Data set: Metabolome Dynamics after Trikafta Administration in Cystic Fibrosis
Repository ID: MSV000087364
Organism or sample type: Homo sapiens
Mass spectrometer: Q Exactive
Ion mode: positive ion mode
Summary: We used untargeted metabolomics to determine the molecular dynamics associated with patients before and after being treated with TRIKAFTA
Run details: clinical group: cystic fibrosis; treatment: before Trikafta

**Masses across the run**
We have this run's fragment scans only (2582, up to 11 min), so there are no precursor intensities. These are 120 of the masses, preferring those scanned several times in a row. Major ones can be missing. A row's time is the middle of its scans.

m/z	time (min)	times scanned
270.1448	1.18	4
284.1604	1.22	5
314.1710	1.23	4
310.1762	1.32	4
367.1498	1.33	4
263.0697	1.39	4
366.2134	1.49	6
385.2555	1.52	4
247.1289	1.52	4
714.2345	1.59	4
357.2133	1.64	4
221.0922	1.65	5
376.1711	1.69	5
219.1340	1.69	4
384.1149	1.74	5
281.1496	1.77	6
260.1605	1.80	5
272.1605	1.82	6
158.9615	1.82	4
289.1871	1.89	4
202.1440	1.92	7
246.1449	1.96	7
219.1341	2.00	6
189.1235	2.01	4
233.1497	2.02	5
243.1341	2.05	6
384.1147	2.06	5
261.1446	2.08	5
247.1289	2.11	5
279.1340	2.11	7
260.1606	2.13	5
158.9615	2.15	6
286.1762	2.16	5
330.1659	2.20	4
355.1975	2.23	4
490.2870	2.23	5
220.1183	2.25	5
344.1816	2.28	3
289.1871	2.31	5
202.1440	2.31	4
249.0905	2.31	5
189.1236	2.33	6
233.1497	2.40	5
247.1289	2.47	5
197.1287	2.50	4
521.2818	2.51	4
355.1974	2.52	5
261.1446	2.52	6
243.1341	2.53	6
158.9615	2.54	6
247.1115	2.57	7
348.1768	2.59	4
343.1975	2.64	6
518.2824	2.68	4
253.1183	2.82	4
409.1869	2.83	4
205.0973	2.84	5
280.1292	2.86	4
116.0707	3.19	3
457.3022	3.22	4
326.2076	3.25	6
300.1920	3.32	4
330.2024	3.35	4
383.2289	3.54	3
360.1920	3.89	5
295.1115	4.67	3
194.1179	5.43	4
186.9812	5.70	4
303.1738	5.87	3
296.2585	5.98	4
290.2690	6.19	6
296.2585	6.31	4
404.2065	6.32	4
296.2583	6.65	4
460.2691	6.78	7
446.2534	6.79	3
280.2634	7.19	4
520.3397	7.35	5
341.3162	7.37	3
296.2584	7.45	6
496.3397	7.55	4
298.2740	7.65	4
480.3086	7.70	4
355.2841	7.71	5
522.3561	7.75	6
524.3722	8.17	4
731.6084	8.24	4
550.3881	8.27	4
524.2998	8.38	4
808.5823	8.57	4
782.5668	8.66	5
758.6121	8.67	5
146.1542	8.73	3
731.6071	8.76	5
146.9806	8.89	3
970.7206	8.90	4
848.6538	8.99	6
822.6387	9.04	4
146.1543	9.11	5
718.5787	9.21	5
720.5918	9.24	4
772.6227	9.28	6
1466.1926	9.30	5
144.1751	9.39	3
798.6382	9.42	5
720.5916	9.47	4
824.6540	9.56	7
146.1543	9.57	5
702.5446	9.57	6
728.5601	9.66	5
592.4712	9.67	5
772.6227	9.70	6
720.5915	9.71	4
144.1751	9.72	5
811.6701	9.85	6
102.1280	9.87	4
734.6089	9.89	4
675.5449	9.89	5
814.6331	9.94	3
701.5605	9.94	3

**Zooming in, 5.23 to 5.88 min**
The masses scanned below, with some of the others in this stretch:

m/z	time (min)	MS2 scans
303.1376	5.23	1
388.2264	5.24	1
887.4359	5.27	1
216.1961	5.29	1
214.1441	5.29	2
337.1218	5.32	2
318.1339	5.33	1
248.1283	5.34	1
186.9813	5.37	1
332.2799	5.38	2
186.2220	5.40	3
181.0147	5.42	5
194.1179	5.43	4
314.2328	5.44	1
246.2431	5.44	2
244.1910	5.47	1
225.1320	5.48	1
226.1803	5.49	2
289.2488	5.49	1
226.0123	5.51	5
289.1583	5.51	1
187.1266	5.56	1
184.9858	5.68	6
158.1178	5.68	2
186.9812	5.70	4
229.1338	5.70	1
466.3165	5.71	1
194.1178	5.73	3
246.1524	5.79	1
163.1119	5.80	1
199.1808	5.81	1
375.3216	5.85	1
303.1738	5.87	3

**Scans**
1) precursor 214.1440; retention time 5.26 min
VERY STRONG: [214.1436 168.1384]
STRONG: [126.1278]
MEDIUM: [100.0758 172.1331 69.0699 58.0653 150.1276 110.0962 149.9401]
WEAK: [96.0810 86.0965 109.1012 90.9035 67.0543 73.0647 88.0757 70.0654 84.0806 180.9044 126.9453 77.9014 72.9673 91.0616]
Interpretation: Likely formula C11H19NO3 ([M+H]+, ion C11H20NO3+). (p = 0.94). Likely class: Carboxylic acids and derivatives.
Peaks: 214.1436 = C11H20NO3+ (precursor); 172.1331 = C9H18NO2+ (loss of C2H2O); 168.1384 = C10H18NO+ (loss of CH2O2); 150.1276 = C10H16N+ (loss of CH2O2 + H2O); 126.1278 = C8H16N+ (loss of C3H4O3); 110.0962 = C7H12N+ (loss of C4H8O3); 109.1012 = C8H13+ (loss of C3H7NO3); 100.0758 = C5H10NO+ (loss of C6H10O2); 96.0810 = C6H10N+ (loss of C5H10O3); 88.0757 = C4H10NO+ (loss of C7H10O2); 86.0965 = C5H12N+ (loss of C6H8O3); 73.0647 = C4H9O+ (loss of C7H11NO2); 69.0699 = C5H9+ (loss of C6H11NO3); 67.0543 = C5H7+ (loss of C6H13NO3); 58.0653 = C3H8N+ (loss of C8H12O3)
Candidates for C11H19NO3 [M+H]+, with the chance of each: 4-methyl-2-[[(Z)-4-oxopent-2-en-2-yl]amino]pentanoic acid, CC(=O)C=C(C)NC(CC(C)C)C(=O)O (30%); CCC(C)C(NC(C)=CC(C)=O)C(=O)O (in silico) (3%); none of these (67%)

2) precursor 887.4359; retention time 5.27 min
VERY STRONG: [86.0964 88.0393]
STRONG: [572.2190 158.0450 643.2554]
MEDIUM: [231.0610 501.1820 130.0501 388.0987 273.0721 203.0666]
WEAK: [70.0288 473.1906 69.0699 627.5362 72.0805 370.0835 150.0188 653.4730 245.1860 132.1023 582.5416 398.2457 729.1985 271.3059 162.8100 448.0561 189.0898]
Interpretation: Likely formula C38H62N8O16 ([M+H]+, ion C38H63N8O16+). (p = 0.84).
Peaks: 231.0610 = C8H11N2O6+; 158.0450 = C6H8NO4+; 130.0501 = C5H8NO3+; 88.0393 = C3H6NO2+; 86.0964 = C5H12N+; 70.0288 = C3H4NO+; 69.0699 = C5H9+

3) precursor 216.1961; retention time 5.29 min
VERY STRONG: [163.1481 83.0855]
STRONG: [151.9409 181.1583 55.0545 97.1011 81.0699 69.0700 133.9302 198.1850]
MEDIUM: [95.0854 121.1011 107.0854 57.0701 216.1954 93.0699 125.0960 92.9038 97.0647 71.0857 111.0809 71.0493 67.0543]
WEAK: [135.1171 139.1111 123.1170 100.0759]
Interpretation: Composition C12H26NO2+; not identified further. (p = 1.00).
Peaks: 216.1954 = C12H26NO2+ (precursor); 198.1850 = C12H24NO+ (loss of H2O); 181.1583 = C12H21O+ (loss of H2O + NH3); 163.1481 = C12H19+ (loss of 2 H2O + NH3); 139.1111 = C9H15O+; 135.1171 = C10H15+; 123.1170 = C9H15+; 121.1011 = C9H13+; 111.0809 = C7H11O+; 107.0854 = C8H11+; 97.1011 = C7H13+ (loss of C5H13NO2); 97.0647 = C6H9O+; 95.0854 = C7H11+; 93.0699 = C7H9+; 83.0855 = C6H11+ (loss of C6H15NO2); 81.0699 = C6H9+; 71.0857 = C5H11+ (loss of C7H15NO2); 71.0493 = C4H7O+ (loss of C8H19NO); 69.0700 = C5H9+ (loss of C7H17NO2); 67.0543 = C5H7+; 57.0701 = C4H9+ (loss of C8H17NO2); 55.0545 = C4H7+ (loss of C8H19NO2)

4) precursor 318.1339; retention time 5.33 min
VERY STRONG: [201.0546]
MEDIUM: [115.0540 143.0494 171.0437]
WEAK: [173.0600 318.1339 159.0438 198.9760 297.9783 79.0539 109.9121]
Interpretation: Composition C17H20NO5+; not identified further. (p = 1.00).
Peaks: 318.1339 = C17H20NO5+ (precursor); 201.0546 = C12H9O3+ (loss of C5H11NO2); 173.0600 = C11H9O2+ (loss of C6H11NO3); 171.0437 = C11H7O2+ (loss of C6H13NO3); 159.0438 = C10H7O2+ (loss of C7H13NO3); 143.0494 = C10H7O+ (loss of C7H13NO4); 115.0540 = C9H7+

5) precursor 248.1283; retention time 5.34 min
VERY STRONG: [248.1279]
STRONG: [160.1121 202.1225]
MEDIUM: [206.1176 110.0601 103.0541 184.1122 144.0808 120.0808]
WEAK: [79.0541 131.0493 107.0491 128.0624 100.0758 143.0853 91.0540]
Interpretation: Likely formula C14H17NO3 ([M+H]+, ion C14H18NO3+). (p = 0.98).
Peaks: 248.1279 = C14H18NO3+ (precursor); 206.1176 = C12H16NO2+ (loss of C2H2O); 202.1225 = C13H16NO+ (loss of CH2O2); 184.1122 = C13H14N+ (loss of CH2O2 + H2O); 160.1121 = C11H14N+ (loss of C3H4O3); 144.0808 = C10H10N+ (loss of C4H8O3); 143.0853 = C11H11+ (loss of C3H7NO3); 131.0493 = C9H7O+ (loss of C5H11NO2); 128.0624 = C10H8+•; 120.0808 = C8H10N+ (loss of C6H8O3); 110.0601 = C6H8NO+ (loss of C8H10O2); 107.0491 = C7H7O+ (loss of C7H11NO2); 103.0541 = C8H7+ (loss of C6H11NO3); 100.0758 = C5H10NO+ (loss of C9H8O2); 91.0540 = C7H7+ (loss of C7H11NO3); 79.0541 = C6H7+ (loss of C8H11NO3)
Candidates for C14H17NO3 [M+H]+, with the chance of each: 2-(4-oxopent-2-en-2-ylamino)-3-phenylpropanoic acid, CC(=O)C=C(C)NC(Cc1ccccc1)C(=O)O (44%); none of these (56%)

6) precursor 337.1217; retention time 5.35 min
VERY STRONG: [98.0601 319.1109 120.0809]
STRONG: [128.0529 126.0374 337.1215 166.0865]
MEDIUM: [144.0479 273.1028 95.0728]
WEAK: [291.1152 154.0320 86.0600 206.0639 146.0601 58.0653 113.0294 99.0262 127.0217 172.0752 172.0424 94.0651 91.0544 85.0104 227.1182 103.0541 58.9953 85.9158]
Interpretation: Likely formula C16H20N2O4S ([M+H]+, ion C16H21N2O4S+). (p = 0.71). Likely class: Carboxylic acids and derivatives.
Peaks: 337.1215 = C16H21N2O4S+ (precursor); 319.1109 = C16H19N2O3S+ (loss of H2O); 291.1152 = C15H19N2O2S+ (loss of CH2O2); 273.1028 = C12H19NO4S+•; 206.0639 = C11H12NOS+ (loss of C5H9NO3); 172.0752 = C11H10NO+ (loss of C5H11NO3S); 172.0424 = C7H10NO2S+ (loss of C9H11NO2); 166.0865 = C9H12NO2+ (loss of C7H9NO2S); 154.0320 = C7H8NOS+ (loss of C9H13NO3); 146.0601 = C9H8NO+ (loss of C7H13NO3S); 144.0479 = C6H10NOS+ (loss of C10H11NO3); 128.0529 = C6H10NS+; 127.0217 = C6H7OS+; 126.0374 = C6H8NS+; 120.0809 = C8H10N+; 99.0262 = C5H7S+; 98.0601 = C5H8NO+; 86.0600 = C4H8NO+; 58.0653 = C3H8N+

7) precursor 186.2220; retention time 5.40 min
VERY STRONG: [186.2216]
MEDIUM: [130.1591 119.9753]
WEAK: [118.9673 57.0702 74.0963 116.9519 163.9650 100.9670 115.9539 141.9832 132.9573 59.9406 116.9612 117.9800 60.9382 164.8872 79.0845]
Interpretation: Composition C12H28N+; not identified further.

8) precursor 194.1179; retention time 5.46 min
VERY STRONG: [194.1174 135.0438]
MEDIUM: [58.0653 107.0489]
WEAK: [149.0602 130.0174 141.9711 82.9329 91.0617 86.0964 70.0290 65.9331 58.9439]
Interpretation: [M]+ of C11H16NO2; best candidate, uncertain: (4-carboxyphenyl)methyl-trimethylazanium, C[N+](C)(C)Cc1ccc(C(=O)O)cc1. (p = 0.55).
Peaks: 194.1174 = C11H16NO2+ (precursor); 149.0602 = C9H9O2+ (loss of C2H7N); 135.0438 = C8H7O2+ (loss of C3H9N); 107.0489 = C7H7O+ (loss of C4H9NO); 86.0964 = C5H12N+ (loss of C6H4O2); 70.0290 = C3H4NO+ (loss of C8H12O); 58.0653 = C3H8N+ (loss of C8H8O2)
Candidates for C11H16NO2 [M]+, with the chance of each: (4-carboxyphenyl)methyl-trimethylazanium, C[N+](C)(C)Cc1ccc(C(=O)O)cc1 (55%); (3-carboxyphenyl)methyl-trimethylazanium, C[N+](C)(C)Cc1cccc(C(=O)O)c1 (6%); none of these (39%)

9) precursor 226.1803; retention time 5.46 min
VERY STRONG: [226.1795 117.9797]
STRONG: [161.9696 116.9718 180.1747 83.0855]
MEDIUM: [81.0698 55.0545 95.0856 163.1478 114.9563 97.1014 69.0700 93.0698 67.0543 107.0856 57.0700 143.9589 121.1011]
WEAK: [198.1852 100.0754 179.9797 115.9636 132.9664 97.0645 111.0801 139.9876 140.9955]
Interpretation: Composition C13H24NO2+; not identified further. This scan alone may not settle the call. (p = 0.98).
Peaks: 226.1795 = C13H24NO2+ (precursor); 198.1852 = C12H24NO+ (loss of CO); 180.1747 = C12H22N+ (loss of CH2O2); 163.1478 = C12H19+ (loss of CH5NO2); 121.1011 = C9H13+ (loss of C4H11NO2); 111.0801 = C7H11O+ (loss of C6H13NO); 107.0856 = C8H11+ (loss of C5H13NO2); 100.0754 = C5H10NO+ (loss of C8H14O); 97.1014 = C7H13+ (loss of C6H11NO2); 97.0645 = C6H9O+ (loss of C7H15NO); 95.0856 = C7H11+ (loss of C6H13NO2); 93.0698 = C7H9+ (loss of C6H15NO2); 83.0855 = C6H11+ (loss of C7H13NO2); 81.0698 = C6H9+ (loss of C7H15NO2); 69.0700 = C5H9+ (loss of C8H15NO2); 67.0543 = C5H7+ (loss of C8H17NO2); 57.0700 = C4H9+ (loss of C9H15NO2); 55.0545 = C4H7+ (loss of C9H17NO2)

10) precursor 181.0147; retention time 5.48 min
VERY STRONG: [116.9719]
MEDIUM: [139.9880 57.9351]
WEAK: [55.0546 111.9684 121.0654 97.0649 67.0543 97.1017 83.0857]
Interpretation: Likely inorganic or metal-containing ion. (p = 0.80)

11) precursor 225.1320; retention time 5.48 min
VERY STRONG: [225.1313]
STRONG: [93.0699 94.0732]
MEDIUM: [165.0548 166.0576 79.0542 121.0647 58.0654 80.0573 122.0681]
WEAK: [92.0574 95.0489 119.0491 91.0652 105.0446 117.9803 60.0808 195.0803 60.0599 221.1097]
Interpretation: Neutral losses: C3H9N to 166.0576. By mass alone: 121.0647 C8H9O+, 93.0699 C7H9+, 79.0542 C6H7+, 60.0808 C3H10N+, 58.0654 C3H8N+.

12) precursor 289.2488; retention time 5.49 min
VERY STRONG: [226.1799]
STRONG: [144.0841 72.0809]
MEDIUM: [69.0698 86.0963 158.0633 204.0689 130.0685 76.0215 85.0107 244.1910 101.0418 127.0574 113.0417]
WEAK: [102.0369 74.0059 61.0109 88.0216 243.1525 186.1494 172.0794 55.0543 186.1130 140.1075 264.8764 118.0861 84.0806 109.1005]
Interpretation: Best ion formula, uncertain: C15H33N2O3+. (p = 0.82).
Peaks: 244.1910 = C13H26NO3+ (loss of C2H7N); 226.1799 = C13H24NO2+; 186.1494 = C10H20NO2+ (loss of C5H13NO); 140.1075 = C8H14NO+; 118.0861 = C5H12NO2+ (loss of C10H21NO); 109.1005 = C8H13+; 86.0963 = C5H12N+; 84.0806 = C5H10N+; 72.0809 = C4H10N+; 69.0698 = C5H9+; 55.0543 = C4H7+

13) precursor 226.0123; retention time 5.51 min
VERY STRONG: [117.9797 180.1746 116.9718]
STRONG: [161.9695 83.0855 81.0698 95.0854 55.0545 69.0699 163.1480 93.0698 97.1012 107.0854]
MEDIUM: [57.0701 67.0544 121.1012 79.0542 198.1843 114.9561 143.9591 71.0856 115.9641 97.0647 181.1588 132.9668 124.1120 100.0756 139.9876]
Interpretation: Likely inorganic or metal-containing ion. This scan alone may not settle the call. (p = 0.78)

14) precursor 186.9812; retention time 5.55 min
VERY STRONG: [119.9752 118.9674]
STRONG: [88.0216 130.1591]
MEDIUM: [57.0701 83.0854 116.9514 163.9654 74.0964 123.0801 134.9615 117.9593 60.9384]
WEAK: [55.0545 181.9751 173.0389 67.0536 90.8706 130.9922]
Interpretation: Likely inorganic or metal-containing ion. (p = 0.80)

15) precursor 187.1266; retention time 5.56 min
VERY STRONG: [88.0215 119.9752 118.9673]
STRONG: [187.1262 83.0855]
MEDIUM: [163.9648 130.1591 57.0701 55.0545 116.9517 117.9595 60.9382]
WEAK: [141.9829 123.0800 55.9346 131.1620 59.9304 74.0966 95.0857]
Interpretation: [M+H]+ of C9H18N2S, probably 3-cyclohexyl-1,1-dimethylthiourea, CN(C)C(=S)NC1CCCCC1.

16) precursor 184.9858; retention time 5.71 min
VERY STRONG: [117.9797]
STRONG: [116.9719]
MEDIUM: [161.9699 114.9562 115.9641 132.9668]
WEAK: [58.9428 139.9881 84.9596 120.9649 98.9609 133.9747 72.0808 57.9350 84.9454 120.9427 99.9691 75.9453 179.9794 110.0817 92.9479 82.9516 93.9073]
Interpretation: Likely inorganic or metal-containing ion. (p = 0.80)

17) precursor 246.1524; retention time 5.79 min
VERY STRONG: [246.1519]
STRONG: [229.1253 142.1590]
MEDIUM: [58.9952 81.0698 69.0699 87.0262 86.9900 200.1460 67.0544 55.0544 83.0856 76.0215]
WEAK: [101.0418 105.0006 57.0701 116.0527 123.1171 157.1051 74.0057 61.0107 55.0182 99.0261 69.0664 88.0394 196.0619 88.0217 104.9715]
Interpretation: [M+H]+ of C12H23NO2S; best candidate, uncertain: 2-octyl-1,3-thiazolidine-4-carboxylic acid, CCCCCCCCC1NC(C(=O)O)CS1. (p = 0.70). Likely class: Carboxylic acids and derivatives.
Peaks: 246.1519 = C12H24NO2S+ (precursor); 229.1253 = C12H21O2S+ (loss of NH3); 200.1460 = C11H22NS+ (loss of CH2O2); 157.1051 = C9H17S+ (loss of C3H7NO2); 142.1590 = C9H20N+ (loss of C3H4O2S); 123.1171 = C9H15+ (loss of C3H9NO2S); 116.0527 = C5H10NS+ (loss of C7H14O2); 105.0006 = C3H5O2S+ (loss of C9H19N); 101.0418 = C5H9S+ (loss of C7H15NO2); 99.0261 = C5H7S+ (loss of C7H17NO2); 88.0394 = C3H6NO2+ (loss of C9H18S); 88.0217 = C3H6NS+ (loss of C9H18O2); 87.0262 = C4H7S+ (loss of C8H17NO2); 86.9900 = C3H3OS+ (loss of C9H21NO); 83.0856 = C6H11+ (loss of C6H13NO2S); 81.0698 = C6H9+ (loss of C6H15NO2S); 76.0215 = C2H6NS+ (loss of C10H18O2); 74.0057 = C2H4NS+ (loss of C10H20O2); 69.0699 = C5H9+ (loss of C7H15NO2S); 67.0544 = C5H7+ (loss of C7H17NO2S); 61.0107 = C2H5S+ (loss of C10H19NO2); 58.9952 = C2H3S+ (loss of C10H21NO2); 57.0701 = C4H9+ (loss of C8H15NO2S); 55.0544 = C4H7+ (loss of C8H17NO2S); 55.0182 = C3H3O+ (loss of C9H21NOS)
Candidates for C12H23NO2S [M+H]+, with the chance of each: 2-octyl-1,3-thiazolidine-4-carboxylic acid, CCCCCCCCC1NC(C(=O)O)CS1 (70%); none of these (30%)

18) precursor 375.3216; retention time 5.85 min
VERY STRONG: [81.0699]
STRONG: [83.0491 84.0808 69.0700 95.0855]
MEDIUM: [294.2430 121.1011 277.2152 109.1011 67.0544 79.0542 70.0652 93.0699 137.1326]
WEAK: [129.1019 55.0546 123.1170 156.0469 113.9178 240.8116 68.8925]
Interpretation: By mass alone: 137.1326 C10H17+, 123.1170 C9H15+, 121.1011 C9H13+, 109.1011 C8H13+, 95.0855 C7H11+, 93.0699 C7H9+, 84.0808 C5H10N+, 83.0491 C5H7O+, 81.0699 C6H9+, 79.0542 C6H7+, 70.0652 C4H8N+, 69.0700 C5H9+, 67.0544 C5H7+, 55.0546 C4H7+. Often a marker: 84.0808 (lysine or pipecolate immonium); isomers are possible. Formula candidates: C20H43N2O4+, score 0.48.

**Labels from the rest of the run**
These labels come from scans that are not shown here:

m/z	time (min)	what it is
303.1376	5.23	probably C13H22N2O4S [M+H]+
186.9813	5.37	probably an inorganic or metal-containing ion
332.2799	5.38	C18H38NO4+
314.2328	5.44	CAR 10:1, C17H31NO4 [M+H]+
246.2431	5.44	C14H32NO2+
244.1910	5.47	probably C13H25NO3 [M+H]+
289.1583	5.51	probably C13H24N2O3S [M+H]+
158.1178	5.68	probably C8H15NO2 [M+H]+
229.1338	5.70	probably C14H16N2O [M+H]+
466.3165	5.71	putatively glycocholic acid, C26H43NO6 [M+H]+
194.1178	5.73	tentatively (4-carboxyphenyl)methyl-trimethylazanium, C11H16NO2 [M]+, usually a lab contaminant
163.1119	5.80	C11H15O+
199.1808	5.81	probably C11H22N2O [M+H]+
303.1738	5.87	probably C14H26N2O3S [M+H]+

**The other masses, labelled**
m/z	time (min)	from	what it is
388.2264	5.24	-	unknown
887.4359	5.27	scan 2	probably C38H62N8O16 [M+H]+
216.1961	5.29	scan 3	C12H26NO2+
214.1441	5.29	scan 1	probably C11H19NO3 [M+H]+
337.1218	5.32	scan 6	probably C16H20N2O4S [M+H]+
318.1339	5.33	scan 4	C17H20NO5+
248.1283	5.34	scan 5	probably C14H17NO3 [M+H]+
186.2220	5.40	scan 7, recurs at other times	probably C12H28N+ (perhaps background, or a peak's tail)
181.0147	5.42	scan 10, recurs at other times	probably an inorganic or metal-containing ion (perhaps background, or a peak's tail)
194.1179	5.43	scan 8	tentatively (4-carboxyphenyl)methyl-trimethylazanium, C11H16NO2 [M]+, usually a lab contaminant
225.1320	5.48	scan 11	unknown
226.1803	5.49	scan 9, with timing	probably [M+H-H2O]+ of the molecule that gives 244.1910 (C13H25NO3)
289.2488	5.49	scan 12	tentatively C15H33N2O3+
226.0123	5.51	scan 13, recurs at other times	probably an inorganic or metal-containing ion (perhaps background, or a peak's tail)
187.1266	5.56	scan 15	likely 3-cyclohexyl-1,1-dimethylthiourea, C9H18N2S [M+H]+
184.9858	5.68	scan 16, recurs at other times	probably an inorganic or metal-containing ion (perhaps background, or a peak's tail)
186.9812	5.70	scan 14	probably an inorganic or metal-containing ion
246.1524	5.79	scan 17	tentatively 2-octyl-1,3-thiazolidine-4-carboxylic acid, C12H23NO2S [M+H]+
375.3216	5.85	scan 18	unknown

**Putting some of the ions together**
- At 5.47 min, 2 masses probably come from one molecule, C13H25NO3: 244.1910 [M+H]+ and 226.1803 [M+H-H2O]+.